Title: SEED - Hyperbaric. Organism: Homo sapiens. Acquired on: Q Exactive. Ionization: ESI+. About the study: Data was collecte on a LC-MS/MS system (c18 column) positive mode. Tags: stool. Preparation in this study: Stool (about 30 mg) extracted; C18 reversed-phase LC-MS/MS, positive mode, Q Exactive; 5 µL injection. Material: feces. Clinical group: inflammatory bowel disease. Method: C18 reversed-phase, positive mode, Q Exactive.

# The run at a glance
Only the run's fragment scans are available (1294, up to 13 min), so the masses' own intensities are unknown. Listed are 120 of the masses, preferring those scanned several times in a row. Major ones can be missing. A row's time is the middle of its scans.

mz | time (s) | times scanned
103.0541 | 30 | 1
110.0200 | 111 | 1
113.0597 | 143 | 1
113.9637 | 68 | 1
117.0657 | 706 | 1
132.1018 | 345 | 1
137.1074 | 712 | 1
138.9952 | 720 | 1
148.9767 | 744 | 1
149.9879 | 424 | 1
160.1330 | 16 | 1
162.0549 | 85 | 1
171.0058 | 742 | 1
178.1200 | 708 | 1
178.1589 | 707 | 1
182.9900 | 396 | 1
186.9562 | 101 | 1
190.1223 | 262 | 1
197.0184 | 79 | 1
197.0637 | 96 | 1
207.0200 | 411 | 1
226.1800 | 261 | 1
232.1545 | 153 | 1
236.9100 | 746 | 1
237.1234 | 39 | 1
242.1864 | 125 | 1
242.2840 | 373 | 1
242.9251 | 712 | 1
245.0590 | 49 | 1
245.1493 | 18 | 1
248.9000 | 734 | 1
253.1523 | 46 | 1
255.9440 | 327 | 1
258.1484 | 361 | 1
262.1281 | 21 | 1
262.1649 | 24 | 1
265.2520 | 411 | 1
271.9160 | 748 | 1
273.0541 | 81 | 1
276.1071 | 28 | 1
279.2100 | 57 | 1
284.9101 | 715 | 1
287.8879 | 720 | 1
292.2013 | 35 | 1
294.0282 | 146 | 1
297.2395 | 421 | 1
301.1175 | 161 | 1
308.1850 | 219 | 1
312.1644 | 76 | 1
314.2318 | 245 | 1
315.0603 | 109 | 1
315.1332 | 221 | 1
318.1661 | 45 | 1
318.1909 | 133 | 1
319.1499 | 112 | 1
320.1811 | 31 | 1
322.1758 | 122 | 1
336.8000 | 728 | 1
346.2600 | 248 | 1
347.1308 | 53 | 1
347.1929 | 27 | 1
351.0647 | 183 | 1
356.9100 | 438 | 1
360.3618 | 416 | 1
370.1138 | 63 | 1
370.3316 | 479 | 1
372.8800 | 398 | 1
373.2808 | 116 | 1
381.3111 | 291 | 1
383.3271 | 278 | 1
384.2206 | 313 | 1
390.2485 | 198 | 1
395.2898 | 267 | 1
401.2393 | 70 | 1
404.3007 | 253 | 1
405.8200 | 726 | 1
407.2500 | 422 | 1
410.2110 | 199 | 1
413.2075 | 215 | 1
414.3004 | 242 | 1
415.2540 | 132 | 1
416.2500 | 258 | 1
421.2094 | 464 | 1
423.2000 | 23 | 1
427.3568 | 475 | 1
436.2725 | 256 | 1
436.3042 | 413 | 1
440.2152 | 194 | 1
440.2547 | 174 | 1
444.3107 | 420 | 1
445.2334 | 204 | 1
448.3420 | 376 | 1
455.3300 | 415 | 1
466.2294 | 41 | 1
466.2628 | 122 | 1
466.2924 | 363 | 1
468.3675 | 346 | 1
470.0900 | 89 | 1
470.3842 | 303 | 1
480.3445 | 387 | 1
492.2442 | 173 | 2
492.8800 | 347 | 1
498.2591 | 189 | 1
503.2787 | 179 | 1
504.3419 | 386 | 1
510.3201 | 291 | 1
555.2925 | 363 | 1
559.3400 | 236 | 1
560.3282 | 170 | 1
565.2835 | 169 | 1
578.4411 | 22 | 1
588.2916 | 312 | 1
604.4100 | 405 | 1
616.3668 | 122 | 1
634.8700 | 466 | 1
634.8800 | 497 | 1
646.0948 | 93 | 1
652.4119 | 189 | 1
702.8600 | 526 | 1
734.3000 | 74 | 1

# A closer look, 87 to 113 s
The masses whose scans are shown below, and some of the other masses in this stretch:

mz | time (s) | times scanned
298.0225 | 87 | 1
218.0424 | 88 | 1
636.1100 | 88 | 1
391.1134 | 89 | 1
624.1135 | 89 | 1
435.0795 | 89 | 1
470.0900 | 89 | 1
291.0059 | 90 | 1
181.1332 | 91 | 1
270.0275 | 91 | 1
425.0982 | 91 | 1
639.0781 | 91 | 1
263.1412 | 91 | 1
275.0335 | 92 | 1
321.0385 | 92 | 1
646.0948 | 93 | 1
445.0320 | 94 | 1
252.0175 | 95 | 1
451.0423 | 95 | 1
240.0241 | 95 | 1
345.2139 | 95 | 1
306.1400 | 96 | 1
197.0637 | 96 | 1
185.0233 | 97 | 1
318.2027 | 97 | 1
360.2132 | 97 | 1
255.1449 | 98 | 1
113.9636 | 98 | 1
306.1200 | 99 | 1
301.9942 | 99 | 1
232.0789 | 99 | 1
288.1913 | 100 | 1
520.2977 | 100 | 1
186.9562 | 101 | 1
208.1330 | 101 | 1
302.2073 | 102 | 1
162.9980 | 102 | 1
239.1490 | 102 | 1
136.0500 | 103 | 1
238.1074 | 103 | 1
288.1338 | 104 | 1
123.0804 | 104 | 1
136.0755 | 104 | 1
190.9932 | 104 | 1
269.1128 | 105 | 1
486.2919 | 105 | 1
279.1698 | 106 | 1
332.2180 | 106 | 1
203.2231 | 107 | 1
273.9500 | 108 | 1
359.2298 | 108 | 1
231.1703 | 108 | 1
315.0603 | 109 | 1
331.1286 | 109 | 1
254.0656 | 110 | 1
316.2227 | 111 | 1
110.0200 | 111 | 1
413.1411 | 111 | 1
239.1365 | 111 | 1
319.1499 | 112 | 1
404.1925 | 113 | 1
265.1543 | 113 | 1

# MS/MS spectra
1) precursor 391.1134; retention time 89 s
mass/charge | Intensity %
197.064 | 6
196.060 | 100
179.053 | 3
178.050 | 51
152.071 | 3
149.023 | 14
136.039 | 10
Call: Ion formula C18H19N2O8+; adduct and structure open. Class: Benzene and substituted derivatives.
Fragment ions:
- 136.039 C7H6NO2+
- 149.023 C8H5O3+
- 178.050 C9H8NO3+
- 196.060 C9H10NO4+

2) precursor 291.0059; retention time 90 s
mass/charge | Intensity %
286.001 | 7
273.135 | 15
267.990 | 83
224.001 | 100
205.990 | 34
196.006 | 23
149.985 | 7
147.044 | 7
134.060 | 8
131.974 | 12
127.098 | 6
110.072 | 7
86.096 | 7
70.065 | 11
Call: Fragments with one fitting formula: 86.096 C5H12N+, 70.065 C4H8N+. No formula scored well. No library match.

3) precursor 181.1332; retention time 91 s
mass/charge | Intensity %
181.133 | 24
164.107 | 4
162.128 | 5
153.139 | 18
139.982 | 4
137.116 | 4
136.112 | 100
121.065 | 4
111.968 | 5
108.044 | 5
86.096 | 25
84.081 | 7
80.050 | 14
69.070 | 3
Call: Ion formula C10H17N2O+; adduct and structure open.
Fragment ions:
- 80.050 C5H6N+
- 84.081 C5H10N+ (loss of C5H7NO)
- 86.096 C5H12N+ (loss of C5H5NO)
- 108.044 C6H6NO+ (loss of C4H11N)
- 136.112 C9H14N+ (loss of CH3NO)
- 153.139 C9H17N2+ (loss of CO)
- 181.133 C10H17N2O+ precursor

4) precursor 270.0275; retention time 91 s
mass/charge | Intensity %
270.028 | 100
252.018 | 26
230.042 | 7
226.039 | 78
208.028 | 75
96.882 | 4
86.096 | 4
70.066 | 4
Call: Precursor loses H2O to 252.018, CO2 to 226.039. Fragments with one fitting formula: 86.096 C5H12N+. No formula scored well. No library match.

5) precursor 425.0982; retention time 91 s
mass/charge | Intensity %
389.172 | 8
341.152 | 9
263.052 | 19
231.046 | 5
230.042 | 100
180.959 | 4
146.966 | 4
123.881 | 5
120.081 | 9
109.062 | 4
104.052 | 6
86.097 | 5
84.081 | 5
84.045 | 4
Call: Fragments with one fitting formula: 120.081 C8H10N+, 84.081 C5H10N+. No formula scored well. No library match.

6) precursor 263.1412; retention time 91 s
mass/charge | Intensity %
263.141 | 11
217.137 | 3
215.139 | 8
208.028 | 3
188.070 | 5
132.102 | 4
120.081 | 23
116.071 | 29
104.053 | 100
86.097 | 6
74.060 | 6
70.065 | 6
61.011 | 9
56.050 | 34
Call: Likely formula C11H22N2O3S ([M+H]+, ion C11H23N2O3S+). Class: Carboxylic acids and derivatives.
Fragment ions:
- 56.050 C3H6N+
- 61.011 C2H5S+
- 70.065 C4H8N+
- 74.060 C3H8NO+
- 86.097 C5H12N+
- 104.053 C4H10NS+
- 116.071 C5H10NO2+
- 120.081 C8H10N+
- 132.102 C6H14NO2+
- 215.139 C10H19N2O3+ (loss of CH4S)
- 263.141 C11H23N2O3S+ precursor

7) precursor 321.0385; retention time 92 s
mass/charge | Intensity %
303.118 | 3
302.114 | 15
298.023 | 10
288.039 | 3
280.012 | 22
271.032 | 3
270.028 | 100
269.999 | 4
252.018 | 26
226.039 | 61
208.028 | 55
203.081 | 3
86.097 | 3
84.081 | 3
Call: Ranked ion formulas (unconfirmed): C10H13N2O8S+, score 0.30. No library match.

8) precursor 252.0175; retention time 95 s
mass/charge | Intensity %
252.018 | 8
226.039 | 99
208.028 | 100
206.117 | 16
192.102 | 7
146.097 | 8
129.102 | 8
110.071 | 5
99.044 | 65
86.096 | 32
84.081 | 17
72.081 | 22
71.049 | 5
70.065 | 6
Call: Precursor loses CO2 to 208.028. Fragments with one fitting formula: 99.044 C5H7O2+, 84.081 C5H10N+, 71.049 C4H7O+, 70.065 C4H8N+. No formula scored well. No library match.

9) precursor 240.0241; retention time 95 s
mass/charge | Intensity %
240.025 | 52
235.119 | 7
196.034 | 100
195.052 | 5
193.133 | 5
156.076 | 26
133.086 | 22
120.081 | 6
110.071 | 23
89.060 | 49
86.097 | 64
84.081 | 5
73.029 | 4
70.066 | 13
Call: Precursor loses CO2 to 196.034. No formula scored well. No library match.

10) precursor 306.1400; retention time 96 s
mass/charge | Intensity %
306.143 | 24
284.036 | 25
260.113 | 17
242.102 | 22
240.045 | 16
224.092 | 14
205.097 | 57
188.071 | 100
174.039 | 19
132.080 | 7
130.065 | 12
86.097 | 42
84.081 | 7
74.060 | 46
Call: Fragments with one fitting formula: 86.097 C5H12N+, 84.081 C5H10N+, 74.060 C3H8NO+. No formula scored well. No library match.

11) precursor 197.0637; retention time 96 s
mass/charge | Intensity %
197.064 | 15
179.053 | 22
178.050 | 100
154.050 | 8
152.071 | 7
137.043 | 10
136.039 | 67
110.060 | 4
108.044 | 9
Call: Likely formula C9H9NO4 ([M+H]+, ion C9H10NO4+). What was isolated is the M+1 isotope of that ion.

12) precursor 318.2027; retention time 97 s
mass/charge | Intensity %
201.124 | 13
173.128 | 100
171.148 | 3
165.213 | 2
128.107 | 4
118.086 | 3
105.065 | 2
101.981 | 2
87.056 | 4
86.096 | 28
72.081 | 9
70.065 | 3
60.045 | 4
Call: Likely formula C14H27N3O5 ([M+H]+, ion C14H28N3O5+). Class: Carboxylic acids and derivatives.
Ranked candidates for C14H27N3O5 [M+H]+:
- 0.35 Ser-Ile-Val, CCC(C)C(NC(=O)C(N)CO)C(=O)NC(C(=O)O)C(C)C
- 0.11 Ser-Leu-Val, CC(C)CC(NC(=O)C(N)CO)C(=O)NC(C(=O)O)C(C)C
- 0.54 not listed
Fragment ions:
- 60.045 C2H6NO+
- 72.081 C4H10N+
- 86.096 C5H12N+
- 173.128 C8H17N2O2+
- 201.124 C9H17N2O3+

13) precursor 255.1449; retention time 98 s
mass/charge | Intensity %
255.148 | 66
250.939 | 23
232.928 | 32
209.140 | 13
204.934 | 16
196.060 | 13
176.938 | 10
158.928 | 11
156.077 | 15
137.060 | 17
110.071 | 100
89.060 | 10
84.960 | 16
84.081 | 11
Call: Precursor loses CH2O2 to 209.140. Fragments with one fitting formula: 156.077 C6H10N3O2+, 110.071 C5H8N3+, 89.060 C4H9O2+, 84.081 C5H10N+. No formula scored well. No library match.

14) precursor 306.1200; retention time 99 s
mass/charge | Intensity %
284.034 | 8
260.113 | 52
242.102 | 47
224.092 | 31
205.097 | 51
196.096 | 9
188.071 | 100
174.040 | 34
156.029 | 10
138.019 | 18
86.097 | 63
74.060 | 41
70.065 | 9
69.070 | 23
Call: Fragments with one fitting formula: 174.040 C6H8NO5+, 156.029 C6H6NO4+, 86.097 C5H12N+, 74.060 C3H8NO+, 70.065 C4H8N+, 69.070 C5H9+. No formula scored well. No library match.

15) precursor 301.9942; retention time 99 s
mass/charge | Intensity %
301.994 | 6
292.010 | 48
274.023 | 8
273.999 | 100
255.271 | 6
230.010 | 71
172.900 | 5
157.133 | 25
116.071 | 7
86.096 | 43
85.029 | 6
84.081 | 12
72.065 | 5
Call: Precursor loses CO to 273.999. Fragments with one fitting formula: 86.096 C5H12N+, 85.029 C4H5O2+, 84.081 C5H10N+. No formula scored well. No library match.

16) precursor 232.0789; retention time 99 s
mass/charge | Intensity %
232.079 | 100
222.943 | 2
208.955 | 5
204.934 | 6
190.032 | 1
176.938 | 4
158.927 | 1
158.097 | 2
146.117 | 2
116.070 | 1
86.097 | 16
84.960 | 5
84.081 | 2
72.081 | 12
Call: Fragments with one fitting formula: 158.097 C11H12N+, 116.070 C5H10NO2+, 72.081 C4H10N+. No formula scored well. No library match.

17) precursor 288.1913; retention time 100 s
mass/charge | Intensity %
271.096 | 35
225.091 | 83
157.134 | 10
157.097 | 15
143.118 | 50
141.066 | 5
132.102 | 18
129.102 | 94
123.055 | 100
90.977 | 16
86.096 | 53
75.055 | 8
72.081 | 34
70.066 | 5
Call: Likely formula C13H25N3O4 ([M+H]+, ion C13H26N3O4+). This scan alone may not settle the call.
Ranked candidates for C13H25N3O4 [M+H]+:
- 0.19 Gly-Ile-Val, CCC(C)C(NC(=O)CN)C(=O)NC(C(=O)O)C(C)C
- 0.06 Gly-Leu-Val, CC(C)CC(NC(=O)CN)C(=O)NC(C(=O)O)C(C)C
- 0.75 not listed
Fragment ions:
- 70.066 C4H8N+
- 72.081 C4H10N+
- 75.055 C2H7N2O+
- 86.096 C5H12N+
- 123.055 C6H7N2O+
- 129.102 C6H13N2O+
- 132.102 C6H14NO2+
- 141.066 C6H9N2O2+
- 143.118 C7H15N2O+
- 157.097 C7H13N2O2+
- 157.134 C8H17N2O+

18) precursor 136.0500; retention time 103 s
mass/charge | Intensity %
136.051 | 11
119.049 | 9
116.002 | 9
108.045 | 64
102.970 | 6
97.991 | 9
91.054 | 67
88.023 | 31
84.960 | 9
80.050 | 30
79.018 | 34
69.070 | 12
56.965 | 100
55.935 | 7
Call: Fragments with one fitting formula: 108.045 C6H6NO+, 80.050 C5H6N+, 79.018 C5H3O+, 69.070 C5H9+. No formula scored well. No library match.

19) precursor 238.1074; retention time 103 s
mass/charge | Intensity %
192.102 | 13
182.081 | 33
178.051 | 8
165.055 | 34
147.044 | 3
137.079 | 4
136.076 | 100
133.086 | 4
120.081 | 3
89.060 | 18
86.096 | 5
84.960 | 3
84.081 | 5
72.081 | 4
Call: C12H15NO4, [M+H]+, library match (level 2). SMILES C(=O)(O)C(Cc1ccc(O)cc1)NC(=O)CC A positional isomer or stereoisomer could give the same spectrum.
Fragment ions:
- 72.081 C4H10N+
- 86.096 C5H12N+
- 89.060 C4H9O2+
- 133.086 C6H13O3+
- 136.076 C8H10NO+ tyrosine immonium
- 147.044 C9H7O2+ (loss of C3H9NO2)
- 165.055 C9H9O3+ (loss of C3H7NO)
- 182.081 C9H12NO3+ (loss of C3H4O)
- 192.102 C11H14NO2+ (loss of CH2O2)

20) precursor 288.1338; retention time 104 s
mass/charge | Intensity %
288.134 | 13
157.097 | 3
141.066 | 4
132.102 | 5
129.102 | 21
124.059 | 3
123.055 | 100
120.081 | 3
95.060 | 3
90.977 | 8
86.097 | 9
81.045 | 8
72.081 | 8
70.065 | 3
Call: Ion formula C15H18N3O3+; adduct and structure open.
Fragment ions:
- 72.081 C4H10N+
- 81.045 C4H5N2+
- 86.097 C5H12N+
- 123.055 C6H7N2O+
- 129.102 C6H13N2O+
- 141.066 C6H9N2O2+
- 288.134 C15H18N3O3+ precursor

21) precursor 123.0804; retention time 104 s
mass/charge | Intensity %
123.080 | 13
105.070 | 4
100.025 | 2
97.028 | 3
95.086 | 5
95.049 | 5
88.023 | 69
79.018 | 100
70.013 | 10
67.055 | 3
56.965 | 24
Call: Likely formula C8H10O ([M+H]+, ion C8H11O+).

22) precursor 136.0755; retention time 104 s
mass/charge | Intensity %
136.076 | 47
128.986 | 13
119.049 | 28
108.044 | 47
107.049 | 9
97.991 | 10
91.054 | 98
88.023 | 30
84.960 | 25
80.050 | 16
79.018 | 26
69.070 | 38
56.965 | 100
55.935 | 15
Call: Ion formula C8H10NO+; adduct and structure open. May be an in-source fragment.
Fragment ions:
- 69.070 C5H9+ (loss of C3HNO)
- 79.018 C5H3O+ (loss of C3H7N)
- 80.050 C5H6N+ (loss of C3H4O)
- 91.054 C7H7+ (loss of CH3NO)
- 107.049 C7H7O+ (loss of CH3N)
- 108.044 C6H6NO+ (loss of C2H4)
- 119.049 C8H7O+ (loss of NH3)
- 136.076 C8H10NO+ precursor

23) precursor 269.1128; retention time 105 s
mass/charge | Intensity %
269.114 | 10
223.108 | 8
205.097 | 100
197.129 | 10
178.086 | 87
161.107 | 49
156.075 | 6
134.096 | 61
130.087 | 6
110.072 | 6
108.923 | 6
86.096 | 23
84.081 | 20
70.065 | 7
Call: Likely formula C12H16N2O5 ([M+H]+, ion C12H17N2O5+). Class: Carboxylic acids and derivatives.
Ranked candidates for C12H16N2O5 [M+H]+:
- 0.18 NC(CCCCn1c(C=O)ccc1C(=O)O)C(=O)O (in silico)
- 0.82 not listed
Fragment ions:
- 70.065 C4H8N+
- 84.081 C5H10N+
- 86.096 C5H12N+
- 130.087 C6H12NO2+
- 134.096 C9H12N+
- 161.107 C10H13N2+
- 178.086 C10H12NO2+ (loss of C2H5NO3)
- 197.129 C10H17N2O2+ (loss of C2O3)
- 205.097 C11H13N2O2+ (loss of CH2O2 + H2O)
- 223.108 C11H15N2O3+ (loss of CH2O2)
- 269.114 C12H17N2O5+ precursor

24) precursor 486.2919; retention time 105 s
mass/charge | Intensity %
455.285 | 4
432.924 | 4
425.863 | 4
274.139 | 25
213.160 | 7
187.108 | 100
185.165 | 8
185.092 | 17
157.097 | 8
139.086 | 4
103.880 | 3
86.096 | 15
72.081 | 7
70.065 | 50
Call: Likely formula C22H39N5O7 ([M+H]+, ion C22H40N5O7+). Class: Polypeptides.
Ranked candidates for C22H39N5O7 [M+H]+:
- 0.11 CC(C)CC(NC(=O)C(N)C(C)C)C(=O)NC(CO)C(=O)N1CCCC1C(=O)NC(C)C(=O)O
- 0.03 CCC(C)C(NC(=O)C(N)C(C)C)C(=O)NC(CO)C(=O)N1CCCC1C(=O)NC(C)C(=O)O (in silico)
- 0.86 not listed
Fragment ions:
- 70.065 C4H8N+
- 72.081 C4H10N+
- 86.096 C5H12N+
- 157.097 C7H13N2O2+
- 185.092 C8H13N2O3+
- 185.165 C10H21N2O+
- 187.108 C8H15N2O3+
- 213.160 C11H21N2O2+
- 274.139 C11H20N3O5+

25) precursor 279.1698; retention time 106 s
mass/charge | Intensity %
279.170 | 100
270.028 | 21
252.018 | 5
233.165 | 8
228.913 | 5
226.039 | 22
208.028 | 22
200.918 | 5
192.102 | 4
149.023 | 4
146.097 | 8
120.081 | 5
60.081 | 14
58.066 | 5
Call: Ion formula probably C15H23N2O3+.

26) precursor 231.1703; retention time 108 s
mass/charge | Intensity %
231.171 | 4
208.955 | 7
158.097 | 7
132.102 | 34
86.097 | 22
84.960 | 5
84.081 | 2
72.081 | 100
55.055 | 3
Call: Likely formula C11H22N2O3 ([M+H]+, ion C11H23N2O3+). Class: Carboxylic acids and derivatives.
Ranked candidates for C11H22N2O3 [M+H]+:
- 0.08 Valylleucine, CC(C)CC(NC(=O)C(N)C(C)C)C(=O)O
- 0.05 ValylIsoleucine, CCC(C)C(NC(=O)C(N)C(C)C)C(=O)O
- 0.87 not listed
Fragment ions:
- 72.081 C4H10N+
- 86.097 C5H12N+
- 132.102 C6H14NO2+ (loss of C5H9NO)
- 231.171 C11H23N2O3+ precursor

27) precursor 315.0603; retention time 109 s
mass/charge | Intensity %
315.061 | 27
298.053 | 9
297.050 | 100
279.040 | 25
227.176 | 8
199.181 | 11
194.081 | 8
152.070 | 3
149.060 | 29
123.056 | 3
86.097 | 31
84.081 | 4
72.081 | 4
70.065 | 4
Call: Likely formula C15H10N2O6 ([M+H]+, ion C15H11N2O6+).
Fragment ions:
- 297.050 C15H9N2O5+ (loss of H2O)
- 315.061 C15H11N2O6+ precursor

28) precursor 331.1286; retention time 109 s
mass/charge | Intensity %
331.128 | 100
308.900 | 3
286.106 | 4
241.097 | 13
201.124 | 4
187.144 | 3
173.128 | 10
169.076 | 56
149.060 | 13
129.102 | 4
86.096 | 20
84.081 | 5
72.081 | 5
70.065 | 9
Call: C17H19N2O5+ fits the precursor's mass; [M+H]+ of C17H18N2O5. Structure not assigned.
Fragment ions:
- 70.065 C4H8N+
- 72.081 C4H10N+
- 84.081 C5H10N+
- 86.096 C5H12N+
- 129.102 C6H13N2O+
- 149.060 C9H9O2+
- 169.076 C11H9N2+
- 241.097 C14H13N2O2+ (loss of C3H6O3)
- 331.128 C17H19N2O5+ precursor

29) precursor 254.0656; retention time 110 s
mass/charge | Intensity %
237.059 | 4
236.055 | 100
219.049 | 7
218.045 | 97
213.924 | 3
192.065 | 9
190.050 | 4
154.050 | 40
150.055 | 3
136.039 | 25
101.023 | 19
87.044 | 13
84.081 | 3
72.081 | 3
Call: Likely formula C11H11NO6 ([M+H]+, ion C11H12NO6+). Class: Benzene and substituted derivatives.
Ranked candidates for C11H11NO6 [M+H]+:
- 0.49 5-(3-carboxypropanoylamino)-2-hydroxybenzoic acid, O=C(O)CCC(=O)Nc1ccc(O)c(C(=O)O)c1
- 0.12 4-(3-carboxypropanoylamino)-2-hydroxybenzoic acid, O=C(O)CCC(=O)Nc1ccc(C(=O)O)c(O)c1
- 0.39 not listed
Fragment ions:
- 87.044 C4H7O2+
- 101.023 C4H5O3+
- 136.039 C7H6NO2+
- 154.050 C7H8NO3+
- 190.050 C10H8NO3+ (loss of CH2O2 + H2O)
- 192.065 C10H10NO3+ (loss of CH2O3)
- 218.045 C11H8NO4+ (loss of 2 H2O)
- 236.055 C11H10NO5+ (loss of H2O)

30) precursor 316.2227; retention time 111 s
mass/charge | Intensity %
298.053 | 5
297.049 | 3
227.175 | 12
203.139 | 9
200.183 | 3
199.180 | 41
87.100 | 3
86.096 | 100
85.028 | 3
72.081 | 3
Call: Likely formula C15H29N3O4 ([M+H]+, ion C15H30N3O4+).
Ranked candidates for C15H29N3O4 [M+H]+:
- 0.06 Ile-Ile-Ala, CCC(C)C(N)C(=O)NC(C(=O)NC(C)C(=O)O)C(C)CC
- 0.06 Leu-Leu-Ala, CC(C)CC(N)C(=O)NC(CC(C)C)C(=O)NC(C)C(=O)O
- 0.06 Ile-Leu-Ala, CCC(C)C(N)C(=O)NC(CC(C)C)C(=O)NC(C)C(=O)O
- 0.05 Leu-Ile-Ala, CCC(C)C(NC(=O)C(N)CC(C)C)C(=O)NC(C)C(=O)O
- 0.77 not listed
Fragment ions:
- 86.096 C5H12N+
- 199.180 C11H23N2O+
- 203.139 C9H19N2O3+
- 227.175 C12H23N2O2+ (loss of C3H7NO2)

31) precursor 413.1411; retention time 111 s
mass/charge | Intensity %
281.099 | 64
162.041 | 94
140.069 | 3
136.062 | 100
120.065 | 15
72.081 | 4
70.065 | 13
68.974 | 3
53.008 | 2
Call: [M+H]+ of C15H20N6O8, probably N6-Threonylcarbamoyladenosine, CC(O)C(NC(=O)Nc1ncnc2c1ncn2C1OC(CO)C(O)C1O)C(=O)O. Class: Purine nucleosides.
Ranked candidates for C15H20N6O8 [M+H]+:
- 0.76 N6-Threonylcarbamoyladenosine, CC(O)C(NC(=O)Nc1ncnc2c1ncn2C1OC(CO)C(O)C1O)C(=O)O
- 0.24 not listed
Fragment ions:
- 70.065 C4H8N+
- 120.065 C4H10NO3+
- 136.062 C5H6N5+ protonated adenine
- 162.041 C6H4N5O+
- 281.099 C10H13N6O4+

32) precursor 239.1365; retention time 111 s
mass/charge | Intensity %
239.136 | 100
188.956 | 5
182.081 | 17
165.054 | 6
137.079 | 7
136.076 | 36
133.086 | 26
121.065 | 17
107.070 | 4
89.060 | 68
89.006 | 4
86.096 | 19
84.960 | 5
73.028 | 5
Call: Likely formula C10H20N2O3 ([M+Na]+, ion C10H20N2NaO3+). Another ion of the same compound would help confirm this.
Fragment ions:
- 73.028 C3H5O2+
- 86.096 C5H12N+
- 89.060 C4H9O2+
- 107.070 C4H11O3+
- 121.065 C8H9O+
- 133.086 C6H13O3+
- 136.076 C8H10NO+
- 239.136 C10H20N2NaO3+ precursor

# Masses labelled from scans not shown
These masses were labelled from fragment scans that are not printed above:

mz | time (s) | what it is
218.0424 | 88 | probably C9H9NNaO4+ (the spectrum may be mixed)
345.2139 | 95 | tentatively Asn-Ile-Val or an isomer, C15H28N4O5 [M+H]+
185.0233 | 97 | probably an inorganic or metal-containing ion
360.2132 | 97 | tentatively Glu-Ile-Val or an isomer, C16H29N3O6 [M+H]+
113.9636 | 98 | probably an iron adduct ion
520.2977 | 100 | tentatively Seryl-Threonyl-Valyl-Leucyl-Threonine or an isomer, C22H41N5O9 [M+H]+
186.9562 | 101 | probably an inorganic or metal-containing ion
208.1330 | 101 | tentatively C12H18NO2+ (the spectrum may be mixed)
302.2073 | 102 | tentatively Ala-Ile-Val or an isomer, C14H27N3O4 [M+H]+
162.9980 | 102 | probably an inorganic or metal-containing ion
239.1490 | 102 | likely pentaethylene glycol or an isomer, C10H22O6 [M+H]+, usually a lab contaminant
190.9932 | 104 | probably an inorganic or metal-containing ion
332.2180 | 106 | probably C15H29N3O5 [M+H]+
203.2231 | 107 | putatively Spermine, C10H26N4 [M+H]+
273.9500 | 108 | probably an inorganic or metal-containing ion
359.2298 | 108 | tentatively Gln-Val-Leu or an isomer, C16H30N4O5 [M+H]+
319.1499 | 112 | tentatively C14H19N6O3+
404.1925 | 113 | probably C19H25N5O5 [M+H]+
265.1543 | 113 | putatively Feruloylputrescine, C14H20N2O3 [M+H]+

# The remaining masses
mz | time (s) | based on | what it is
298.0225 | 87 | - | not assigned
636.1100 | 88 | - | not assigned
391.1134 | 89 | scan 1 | C18H19N2O8+
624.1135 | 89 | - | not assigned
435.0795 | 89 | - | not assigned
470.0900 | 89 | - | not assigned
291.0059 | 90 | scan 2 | not assigned
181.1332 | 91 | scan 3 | C10H17N2O+
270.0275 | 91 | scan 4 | not assigned
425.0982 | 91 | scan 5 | not assigned
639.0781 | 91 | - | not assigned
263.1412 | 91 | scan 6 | probably C11H22N2O3S [M+H]+
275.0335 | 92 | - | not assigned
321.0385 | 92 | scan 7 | not assigned
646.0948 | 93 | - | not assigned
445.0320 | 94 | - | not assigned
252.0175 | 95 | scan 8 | not assigned
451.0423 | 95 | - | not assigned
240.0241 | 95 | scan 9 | not assigned
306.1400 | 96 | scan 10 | not assigned
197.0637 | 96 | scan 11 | perhaps an isotope peak of C9H10NO4+
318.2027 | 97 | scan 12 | probably C14H27N3O5 [M+H]+
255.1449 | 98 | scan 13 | not assigned
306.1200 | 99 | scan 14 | not assigned
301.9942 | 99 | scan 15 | not assigned
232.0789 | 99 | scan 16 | not assigned
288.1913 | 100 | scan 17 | probably C13H25N3O4 [M+H]+
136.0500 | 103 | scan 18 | not assigned
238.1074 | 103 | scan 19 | putatively CCC(=O)NC(Cc1ccc(O)cc1)C(=O)O, C12H15NO4 [M+H]+
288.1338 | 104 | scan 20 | C15H18N3O3+
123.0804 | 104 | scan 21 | probably C8H10O [M+H]+
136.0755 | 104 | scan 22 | C8H10NO+
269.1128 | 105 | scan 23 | probably C12H16N2O5 [M+H]+
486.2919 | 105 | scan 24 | probably C22H39N5O7 [M+H]+
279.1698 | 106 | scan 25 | tentatively C15H23N2O3+
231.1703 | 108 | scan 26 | probably C11H22N2O3 [M+H]+
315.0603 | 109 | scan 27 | probably C15H10N2O6 [M+H]+
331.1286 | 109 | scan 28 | probably C17H18N2O5 [M+H]+
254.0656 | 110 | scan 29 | probably C11H11NO6 [M+H]+
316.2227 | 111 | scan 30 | probably C15H29N3O4 [M+H]+
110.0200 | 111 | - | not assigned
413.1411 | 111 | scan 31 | likely N6-Threonylcarbamoyladenosine, C15H20N6O8 [M+H]+
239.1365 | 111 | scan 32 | probably C10H20N2O3 [M+Na]+